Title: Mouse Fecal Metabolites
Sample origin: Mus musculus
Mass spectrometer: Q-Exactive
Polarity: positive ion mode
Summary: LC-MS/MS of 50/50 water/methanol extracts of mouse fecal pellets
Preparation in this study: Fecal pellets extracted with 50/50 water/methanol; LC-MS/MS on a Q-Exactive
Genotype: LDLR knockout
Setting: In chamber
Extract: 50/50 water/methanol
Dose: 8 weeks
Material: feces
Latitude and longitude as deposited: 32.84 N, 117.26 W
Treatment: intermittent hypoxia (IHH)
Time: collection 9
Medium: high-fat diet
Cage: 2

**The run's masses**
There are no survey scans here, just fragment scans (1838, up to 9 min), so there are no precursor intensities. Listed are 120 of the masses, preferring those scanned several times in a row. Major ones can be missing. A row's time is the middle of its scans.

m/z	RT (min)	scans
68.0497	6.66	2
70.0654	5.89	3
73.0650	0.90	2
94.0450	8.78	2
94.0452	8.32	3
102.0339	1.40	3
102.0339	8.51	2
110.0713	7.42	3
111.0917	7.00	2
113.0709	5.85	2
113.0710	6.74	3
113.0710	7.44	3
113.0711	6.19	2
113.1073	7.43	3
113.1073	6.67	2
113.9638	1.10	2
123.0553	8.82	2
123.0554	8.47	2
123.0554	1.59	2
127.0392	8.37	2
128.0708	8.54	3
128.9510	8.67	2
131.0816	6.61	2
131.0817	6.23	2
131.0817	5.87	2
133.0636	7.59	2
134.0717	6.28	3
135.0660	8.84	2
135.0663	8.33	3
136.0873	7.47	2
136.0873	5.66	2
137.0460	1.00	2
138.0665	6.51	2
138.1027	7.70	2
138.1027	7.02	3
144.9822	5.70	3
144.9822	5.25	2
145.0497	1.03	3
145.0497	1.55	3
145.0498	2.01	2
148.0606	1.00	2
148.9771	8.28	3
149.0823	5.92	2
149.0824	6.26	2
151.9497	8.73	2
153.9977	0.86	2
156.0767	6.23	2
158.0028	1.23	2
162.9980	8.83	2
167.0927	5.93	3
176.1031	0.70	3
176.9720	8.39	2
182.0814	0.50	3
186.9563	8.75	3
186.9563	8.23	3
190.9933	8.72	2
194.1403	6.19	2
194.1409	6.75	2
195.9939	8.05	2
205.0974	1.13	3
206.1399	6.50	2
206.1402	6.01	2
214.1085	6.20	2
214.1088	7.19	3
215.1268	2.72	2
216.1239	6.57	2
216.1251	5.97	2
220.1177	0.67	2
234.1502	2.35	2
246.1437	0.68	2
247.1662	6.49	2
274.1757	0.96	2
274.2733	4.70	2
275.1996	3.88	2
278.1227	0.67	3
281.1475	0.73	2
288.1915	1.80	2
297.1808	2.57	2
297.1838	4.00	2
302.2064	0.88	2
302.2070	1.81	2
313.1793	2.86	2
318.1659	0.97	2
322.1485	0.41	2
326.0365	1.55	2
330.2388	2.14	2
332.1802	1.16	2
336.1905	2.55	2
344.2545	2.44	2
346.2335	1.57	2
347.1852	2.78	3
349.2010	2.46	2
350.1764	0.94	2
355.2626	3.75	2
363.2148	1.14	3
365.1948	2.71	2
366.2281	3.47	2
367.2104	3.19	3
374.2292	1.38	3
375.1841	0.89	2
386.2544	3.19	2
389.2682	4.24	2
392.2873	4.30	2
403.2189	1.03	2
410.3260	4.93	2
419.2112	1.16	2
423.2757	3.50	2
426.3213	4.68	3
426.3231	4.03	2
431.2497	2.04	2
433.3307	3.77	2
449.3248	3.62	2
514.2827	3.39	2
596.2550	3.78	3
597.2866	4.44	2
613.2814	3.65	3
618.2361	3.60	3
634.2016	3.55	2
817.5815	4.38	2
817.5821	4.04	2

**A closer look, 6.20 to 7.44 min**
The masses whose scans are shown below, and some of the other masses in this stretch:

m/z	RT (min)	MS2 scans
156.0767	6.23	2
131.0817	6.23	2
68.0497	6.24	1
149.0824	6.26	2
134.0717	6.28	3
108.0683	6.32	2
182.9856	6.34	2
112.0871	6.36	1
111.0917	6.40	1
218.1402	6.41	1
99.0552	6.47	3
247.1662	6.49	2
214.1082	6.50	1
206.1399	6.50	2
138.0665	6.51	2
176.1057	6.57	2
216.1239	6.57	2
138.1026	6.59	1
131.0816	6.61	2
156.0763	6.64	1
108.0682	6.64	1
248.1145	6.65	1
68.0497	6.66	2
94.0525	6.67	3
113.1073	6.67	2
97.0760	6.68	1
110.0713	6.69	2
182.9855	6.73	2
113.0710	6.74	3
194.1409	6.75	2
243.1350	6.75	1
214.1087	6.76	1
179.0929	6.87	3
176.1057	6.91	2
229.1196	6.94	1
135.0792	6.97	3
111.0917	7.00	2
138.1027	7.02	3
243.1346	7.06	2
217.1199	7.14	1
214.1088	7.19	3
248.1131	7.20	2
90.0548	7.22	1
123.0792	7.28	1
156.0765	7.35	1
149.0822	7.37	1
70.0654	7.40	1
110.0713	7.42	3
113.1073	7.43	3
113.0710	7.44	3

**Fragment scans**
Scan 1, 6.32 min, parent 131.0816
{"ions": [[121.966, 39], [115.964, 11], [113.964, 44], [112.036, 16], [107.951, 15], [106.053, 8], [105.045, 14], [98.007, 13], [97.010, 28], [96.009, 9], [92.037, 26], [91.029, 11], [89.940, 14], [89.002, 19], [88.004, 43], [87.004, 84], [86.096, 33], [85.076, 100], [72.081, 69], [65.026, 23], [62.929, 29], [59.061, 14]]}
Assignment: Ion C5H11N2O2+, likely [M+H]+ of C5H10N2O2; structure open. Some main peaks are unassigned, so the spectrum may be mixed.

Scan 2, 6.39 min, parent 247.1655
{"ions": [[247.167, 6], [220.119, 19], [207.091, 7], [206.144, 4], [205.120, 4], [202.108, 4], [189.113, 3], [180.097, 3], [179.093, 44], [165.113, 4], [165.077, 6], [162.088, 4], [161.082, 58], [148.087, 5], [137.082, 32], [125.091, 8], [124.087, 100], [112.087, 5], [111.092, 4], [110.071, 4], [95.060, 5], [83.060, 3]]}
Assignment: Best ion formula, uncertain: C12H19N6+. A better scan would help confirm this.
Assigned peaks:
  95.060 C5H7N2+ loss of C7H12N4
  111.092 C6H11N2+ loss of C6H8N4
  112.087 C5H10N3+ loss of C7H9N3
  124.087 C6H10N3+ loss of C6H9N3
  137.082 C6H9N4+ loss of C6H10N2
  148.087 C8H10N3+ loss of C4H9N3
  161.082 C8H9N4+ loss of C4H10N2
  202.108 C10H12N5+ loss of C2H7N
  205.120 C9H13N6+ loss of C3H6
  247.167 precursor

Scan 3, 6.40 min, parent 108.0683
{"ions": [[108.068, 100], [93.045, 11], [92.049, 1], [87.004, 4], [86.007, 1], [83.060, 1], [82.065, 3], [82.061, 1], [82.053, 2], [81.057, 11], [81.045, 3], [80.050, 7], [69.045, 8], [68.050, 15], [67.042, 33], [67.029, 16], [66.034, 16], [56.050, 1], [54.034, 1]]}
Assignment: Losses from the precursor: HCN to 81.057. Fragments with one fitting formula: 93.045 C5H5N2+, 81.045 C4H5N2+, 80.050 C5H6N+, 69.045 C3H5N2+, 68.050 C4H6N+, 67.029 C3H3N2+, 66.034 C4H4N+.

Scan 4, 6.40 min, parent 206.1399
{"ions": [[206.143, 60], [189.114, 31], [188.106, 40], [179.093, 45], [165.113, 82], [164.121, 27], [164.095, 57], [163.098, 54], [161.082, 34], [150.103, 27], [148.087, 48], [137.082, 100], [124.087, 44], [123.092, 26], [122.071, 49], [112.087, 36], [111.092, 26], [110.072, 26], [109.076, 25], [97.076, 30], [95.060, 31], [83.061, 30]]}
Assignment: Losses from the precursor: NH3 to 189.114, C2H7N to 161.082. Fragments with one fitting formula: 123.092 C7H11N2+, 111.092 C6H11N2+, 109.076 C6H9N2+, 97.076 C5H9N2+, 95.060 C5H7N2+, 83.061 C4H7N2+.

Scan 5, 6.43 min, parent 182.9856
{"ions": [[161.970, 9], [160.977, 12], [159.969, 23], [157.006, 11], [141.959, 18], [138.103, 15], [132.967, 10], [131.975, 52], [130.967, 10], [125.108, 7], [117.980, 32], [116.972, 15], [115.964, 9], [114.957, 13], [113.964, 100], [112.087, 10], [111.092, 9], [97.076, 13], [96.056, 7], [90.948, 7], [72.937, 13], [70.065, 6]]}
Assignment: Likely inorganic or metal-containing ion.

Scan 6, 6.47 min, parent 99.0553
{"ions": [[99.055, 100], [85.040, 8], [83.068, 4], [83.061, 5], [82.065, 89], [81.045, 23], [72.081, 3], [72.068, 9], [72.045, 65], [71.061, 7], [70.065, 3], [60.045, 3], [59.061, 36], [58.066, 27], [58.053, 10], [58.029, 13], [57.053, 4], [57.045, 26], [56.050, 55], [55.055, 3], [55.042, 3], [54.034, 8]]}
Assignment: Ion C4H7N2O+, likely [M+H]+ of C4H6N2O; structure open.
Assigned peaks:
  54.034 C3H4N+ loss of CH3NO
  56.050 C3H6N+ loss of HNCO
  57.045 C2H5N2+ loss of C2H2O
  58.029 C2H4NO+ loss of C2H3N
  71.061 C3H7N2+ loss of CO
  72.045 C3H6NO+ loss of HCN
  81.045 C4H5N2+ loss of H2O
  85.040 C3H5N2O+ loss of CH2
  99.055 precursor

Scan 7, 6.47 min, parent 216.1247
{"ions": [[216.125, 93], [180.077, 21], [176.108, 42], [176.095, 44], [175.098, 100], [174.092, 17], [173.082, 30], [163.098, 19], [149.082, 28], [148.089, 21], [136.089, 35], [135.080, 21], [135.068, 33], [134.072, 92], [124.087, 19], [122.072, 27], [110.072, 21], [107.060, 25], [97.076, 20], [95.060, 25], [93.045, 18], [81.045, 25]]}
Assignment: Best ion formula, uncertain: C11H14N5+. The call may need more than this one scan.
Assigned peaks:
  81.045 C4H5N2+ loss of C7H9N3
  93.045 C5H5N2+ loss of C6H9N3
  95.060 C5H7N2+ loss of C6H7N3
  97.076 C5H9N2+ loss of C6H5N3
  107.060 C6H7N2+ loss of C5H7N3
  110.072 C5H8N3+ loss of C6H6N2
  122.072 C6H8N3+ loss of C5H6N2
  124.087 C6H10N3+ loss of C5H4N2
  134.072 C7H8N3+ loss of C4H6N2
  149.082 C7H9N4+ loss of C4H5N
  163.098 C8H11N4+ loss of C3H3N
  173.082 C9H9N4+ loss of C2H5N
  175.098 C9H11N4+ loss of C2H3N
  216.125 precursor

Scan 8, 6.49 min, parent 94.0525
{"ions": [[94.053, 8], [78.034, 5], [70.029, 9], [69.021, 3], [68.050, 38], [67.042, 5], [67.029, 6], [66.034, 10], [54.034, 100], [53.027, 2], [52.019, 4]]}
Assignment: Fragments with one fitting formula: 78.034 C5H4N+, 67.029 C3H3N2+, 66.034 C4H4N+, 54.034 C3H4N+.

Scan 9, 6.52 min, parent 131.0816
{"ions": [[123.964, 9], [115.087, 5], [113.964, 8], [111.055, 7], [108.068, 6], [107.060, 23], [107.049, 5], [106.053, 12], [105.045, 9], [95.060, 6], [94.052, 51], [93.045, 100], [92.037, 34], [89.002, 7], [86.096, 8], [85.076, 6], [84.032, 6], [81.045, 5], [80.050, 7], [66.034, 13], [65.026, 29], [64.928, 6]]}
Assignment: Best ion formula, uncertain: C5H11N2O2+.

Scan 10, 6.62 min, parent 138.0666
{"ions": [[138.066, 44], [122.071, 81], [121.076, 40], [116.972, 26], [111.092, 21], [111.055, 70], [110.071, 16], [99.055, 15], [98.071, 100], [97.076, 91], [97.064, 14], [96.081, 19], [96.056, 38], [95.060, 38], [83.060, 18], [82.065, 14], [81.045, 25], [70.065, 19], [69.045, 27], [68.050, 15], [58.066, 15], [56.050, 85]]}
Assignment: Best ion formula, uncertain: C6H8N3O+.
Assigned peaks:
  56.050 C3H6N+ loss of C3H2N2O
  68.050 C4H6N+ loss of C2H2N2O
  69.045 C3H5N2+ loss of C3H3NO
  70.065 C4H8N+ loss of C2N2O
  81.045 C4H5N2+ loss of C2H3NO
  82.065 C5H8N+ loss of CN2O
  83.060 C4H7N2+ loss of C2HNO
  95.060 C5H7N2+ loss of HNCO
  96.056 C4H6N3+ loss of C2H2O
  99.055 C4H7N2O+ loss of C2HN
  110.071 C5H8N3+ loss of CO
  111.055 C5H7N2O+ loss of HCN
  138.066 precursor

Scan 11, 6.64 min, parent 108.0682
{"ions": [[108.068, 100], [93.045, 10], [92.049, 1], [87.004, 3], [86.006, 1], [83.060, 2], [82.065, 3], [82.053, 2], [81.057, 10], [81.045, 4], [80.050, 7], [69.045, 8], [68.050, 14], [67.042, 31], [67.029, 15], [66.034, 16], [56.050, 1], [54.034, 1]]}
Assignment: Losses from the precursor: HCN to 81.057. Fragments with one fitting formula: 93.045 C5H5N2+, 81.045 C4H5N2+, 80.050 C5H6N+, 69.045 C3H5N2+, 68.050 C4H6N+, 67.029 C3H3N2+, 66.034 C4H4N+.

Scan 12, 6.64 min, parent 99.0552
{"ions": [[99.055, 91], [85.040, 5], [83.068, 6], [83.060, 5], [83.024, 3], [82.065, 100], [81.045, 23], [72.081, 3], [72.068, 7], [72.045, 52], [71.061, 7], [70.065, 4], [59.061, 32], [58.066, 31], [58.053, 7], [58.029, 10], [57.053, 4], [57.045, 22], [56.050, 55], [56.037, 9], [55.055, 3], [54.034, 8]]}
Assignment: Ion C4H7N2O+, likely [M+H]+ of C4H6N2O; structure open.
Assigned peaks:
  54.034 C3H4N+ loss of CH3NO
  56.050 C3H6N+ loss of HNCO
  57.045 C2H5N2+ loss of C2H2O
  58.029 C2H4NO+ loss of C2H3N
  71.061 C3H7N2+ loss of CO
  72.045 C3H6NO+ loss of HCN
  81.045 C4H5N2+ loss of H2O
  85.040 C3H5N2O+ loss of CH2
  99.055 precursor

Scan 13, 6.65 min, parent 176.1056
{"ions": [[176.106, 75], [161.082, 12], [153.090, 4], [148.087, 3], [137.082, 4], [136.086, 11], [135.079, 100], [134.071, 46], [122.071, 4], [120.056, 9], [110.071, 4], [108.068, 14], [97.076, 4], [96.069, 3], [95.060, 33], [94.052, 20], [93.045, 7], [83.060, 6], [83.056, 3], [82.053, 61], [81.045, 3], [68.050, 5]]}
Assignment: Fragments with one fitting formula: 136.086 C7H10N3+.

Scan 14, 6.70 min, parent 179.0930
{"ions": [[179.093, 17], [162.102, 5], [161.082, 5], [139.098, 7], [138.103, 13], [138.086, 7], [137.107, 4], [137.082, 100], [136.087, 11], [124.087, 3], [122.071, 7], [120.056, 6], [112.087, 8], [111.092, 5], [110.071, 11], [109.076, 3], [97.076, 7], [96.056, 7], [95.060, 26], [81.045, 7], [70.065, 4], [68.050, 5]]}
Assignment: Ion C8H11N4O+, likely [M+H]+ of C8H10N4O; structure open.
Assigned peaks:
  68.050 C4H6N+ loss of C4H5N3O
  81.045 C4H5N2+ loss of C4H6N2O
  95.060 C5H7N2+ loss of C3H4N2O
  96.056 C4H6N3+ loss of C4H5NO
  97.076 C5H9N2+ loss of C3H2N2O
  110.071 C5H8N3+ loss of C3H3NO
  111.092 C6H11N2+ loss of C2N2O
  112.087 C5H10N3+ loss of C3HNO
  120.056 C6H6N3+ loss of C2H5NO
  122.071 C6H8N3+ loss of C2H3NO
  136.087 C7H10N3+ loss of HNCO
  137.082 C6H9N4+ loss of C2H2O
  161.082 C8H9N4+ loss of H2O
  179.093 precursor

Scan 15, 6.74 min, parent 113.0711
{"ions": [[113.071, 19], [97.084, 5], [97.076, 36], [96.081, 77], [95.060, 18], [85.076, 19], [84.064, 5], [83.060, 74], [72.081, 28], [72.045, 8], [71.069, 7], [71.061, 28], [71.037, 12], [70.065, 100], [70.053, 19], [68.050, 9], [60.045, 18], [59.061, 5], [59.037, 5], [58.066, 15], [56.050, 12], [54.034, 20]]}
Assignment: Ion C5H9N2O+, likely [M+H]+ of C5H8N2O; structure open.
Assigned peaks:
  54.034 C3H4N+ loss of C2H5NO
  56.050 C3H6N+ loss of C2H3NO
  58.066 C3H8N+ loss of C2HNO
  59.061 C2H7N2+ loss of C3H2O
  60.045 C2H6NO+ loss of C3H3N
  68.050 C4H6N+ loss of CH3NO
  70.065 C4H8N+ loss of HNCO
  71.061 C3H7N2+ loss of C2H2O
  72.045 C3H6NO+ loss of C2H3N
  83.060 C4H7N2+ loss of CH2O
  85.076 C4H9N2+ loss of CO
  95.060 C5H7N2+ loss of H2O
  113.071 precursor

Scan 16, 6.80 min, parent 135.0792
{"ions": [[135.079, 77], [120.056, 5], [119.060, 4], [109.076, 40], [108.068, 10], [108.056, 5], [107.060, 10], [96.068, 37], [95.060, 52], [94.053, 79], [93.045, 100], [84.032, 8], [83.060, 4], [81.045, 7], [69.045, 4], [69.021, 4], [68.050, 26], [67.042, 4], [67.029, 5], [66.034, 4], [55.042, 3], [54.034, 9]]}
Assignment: Losses from the precursor: HCN to 108.068. Fragments with one fitting formula: 107.060 C6H7N2+, 95.060 C5H7N2+, 93.045 C5H5N2+, 81.045 C4H5N2+, 68.050 C4H6N+, 67.029 C3H3N2+.

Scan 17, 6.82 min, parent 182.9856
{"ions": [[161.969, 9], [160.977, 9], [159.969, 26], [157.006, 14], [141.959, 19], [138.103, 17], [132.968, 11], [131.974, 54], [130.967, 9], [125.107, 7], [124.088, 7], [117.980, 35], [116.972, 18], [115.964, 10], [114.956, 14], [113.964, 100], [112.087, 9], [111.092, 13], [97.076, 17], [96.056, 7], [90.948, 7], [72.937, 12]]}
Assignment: Likely inorganic or metal-containing ion.

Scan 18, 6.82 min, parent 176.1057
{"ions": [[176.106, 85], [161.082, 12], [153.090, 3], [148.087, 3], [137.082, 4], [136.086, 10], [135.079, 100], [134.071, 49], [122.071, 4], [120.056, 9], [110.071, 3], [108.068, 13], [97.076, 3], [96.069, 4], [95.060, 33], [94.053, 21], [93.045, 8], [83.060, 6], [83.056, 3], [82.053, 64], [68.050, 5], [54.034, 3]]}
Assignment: Best ion formula, uncertain: C11H14NO+. The call may need more than this one scan.

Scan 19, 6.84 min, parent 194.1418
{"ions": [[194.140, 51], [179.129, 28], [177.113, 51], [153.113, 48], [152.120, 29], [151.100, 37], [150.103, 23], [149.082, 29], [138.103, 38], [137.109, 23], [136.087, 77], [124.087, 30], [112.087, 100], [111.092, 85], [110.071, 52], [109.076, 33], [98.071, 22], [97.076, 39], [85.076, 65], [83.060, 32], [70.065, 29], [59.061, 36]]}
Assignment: Fragments with one fitting formula: 150.103 C8H12N3+, 111.092 C6H11N2+, 109.076 C6H9N2+, 97.076 C5H9N2+, 85.076 C4H9N2+, 83.060 C4H7N2+, 59.061 C2H7N2+.

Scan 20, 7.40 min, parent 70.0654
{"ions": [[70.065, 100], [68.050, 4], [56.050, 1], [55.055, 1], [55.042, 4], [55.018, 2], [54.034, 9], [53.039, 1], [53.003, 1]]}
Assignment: Ion C4H8N+, likely [M+H]+ of C4H7N; structure open.
Assigned peaks:
  53.039 C4H5+ loss of NH3
  54.034 C3H4N+ loss of CH4
  56.050 C3H6N+ loss of CH2
  70.065 precursor
Chance of each structure for C4H7N [M+H]+:
  1-Pyrroline, C1=NCCC1: 15%
  2-methylcyclopropan-1-imine, CC1CC1=N: 4%
  something else: 81%

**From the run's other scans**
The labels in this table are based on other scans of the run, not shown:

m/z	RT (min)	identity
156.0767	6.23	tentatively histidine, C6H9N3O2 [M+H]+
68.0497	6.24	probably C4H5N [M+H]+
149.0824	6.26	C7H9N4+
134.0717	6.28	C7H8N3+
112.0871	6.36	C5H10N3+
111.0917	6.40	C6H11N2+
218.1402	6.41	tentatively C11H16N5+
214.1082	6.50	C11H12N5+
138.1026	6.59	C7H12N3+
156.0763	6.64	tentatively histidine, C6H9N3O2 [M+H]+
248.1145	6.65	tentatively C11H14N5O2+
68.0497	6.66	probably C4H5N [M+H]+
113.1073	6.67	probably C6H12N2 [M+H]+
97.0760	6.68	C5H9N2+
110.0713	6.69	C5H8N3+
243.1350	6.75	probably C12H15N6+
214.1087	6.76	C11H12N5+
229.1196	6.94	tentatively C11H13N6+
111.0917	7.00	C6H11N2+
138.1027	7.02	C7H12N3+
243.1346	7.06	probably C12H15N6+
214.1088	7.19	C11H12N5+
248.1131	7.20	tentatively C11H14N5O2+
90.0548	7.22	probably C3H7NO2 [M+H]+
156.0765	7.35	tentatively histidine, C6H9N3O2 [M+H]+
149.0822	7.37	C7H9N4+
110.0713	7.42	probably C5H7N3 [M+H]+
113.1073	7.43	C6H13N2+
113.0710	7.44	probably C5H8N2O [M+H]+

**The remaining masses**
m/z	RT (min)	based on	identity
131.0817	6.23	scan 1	probably C5H10N2O2 [M+H]+ (the spectrum may be mixed)
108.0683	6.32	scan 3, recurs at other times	not assigned (perhaps background, or a peak's tail)
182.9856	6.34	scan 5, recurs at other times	probably an inorganic or metal-containing ion (perhaps background, or a peak's tail)
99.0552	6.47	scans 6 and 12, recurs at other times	probably C4H6N2O [M+H]+ (perhaps background, or a peak's tail)
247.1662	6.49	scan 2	tentatively C12H19N6+
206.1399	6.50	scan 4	not assigned
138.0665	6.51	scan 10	tentatively C6H8N3O+
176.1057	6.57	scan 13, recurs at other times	not assigned (perhaps background, or a peak's tail)
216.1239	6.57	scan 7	tentatively C11H14N5+
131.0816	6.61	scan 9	tentatively C5H11N2O2+
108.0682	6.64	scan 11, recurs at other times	not assigned (perhaps background, or a peak's tail)
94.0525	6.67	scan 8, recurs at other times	not assigned (perhaps background, or a peak's tail)
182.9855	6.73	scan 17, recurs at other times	probably an inorganic or metal-containing ion (perhaps background, or a peak's tail)
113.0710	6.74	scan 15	probably C5H8N2O [M+H]+
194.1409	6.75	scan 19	not assigned
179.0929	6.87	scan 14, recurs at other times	probably C8H10N4O [M+H]+ (perhaps background, or a peak's tail)
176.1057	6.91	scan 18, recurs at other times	tentatively C11H14NO+ (perhaps background, or a peak's tail)
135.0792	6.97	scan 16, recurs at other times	not assigned (perhaps background, or a peak's tail)
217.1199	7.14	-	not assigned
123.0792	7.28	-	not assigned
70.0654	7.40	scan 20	probably C4H7N [M+H]+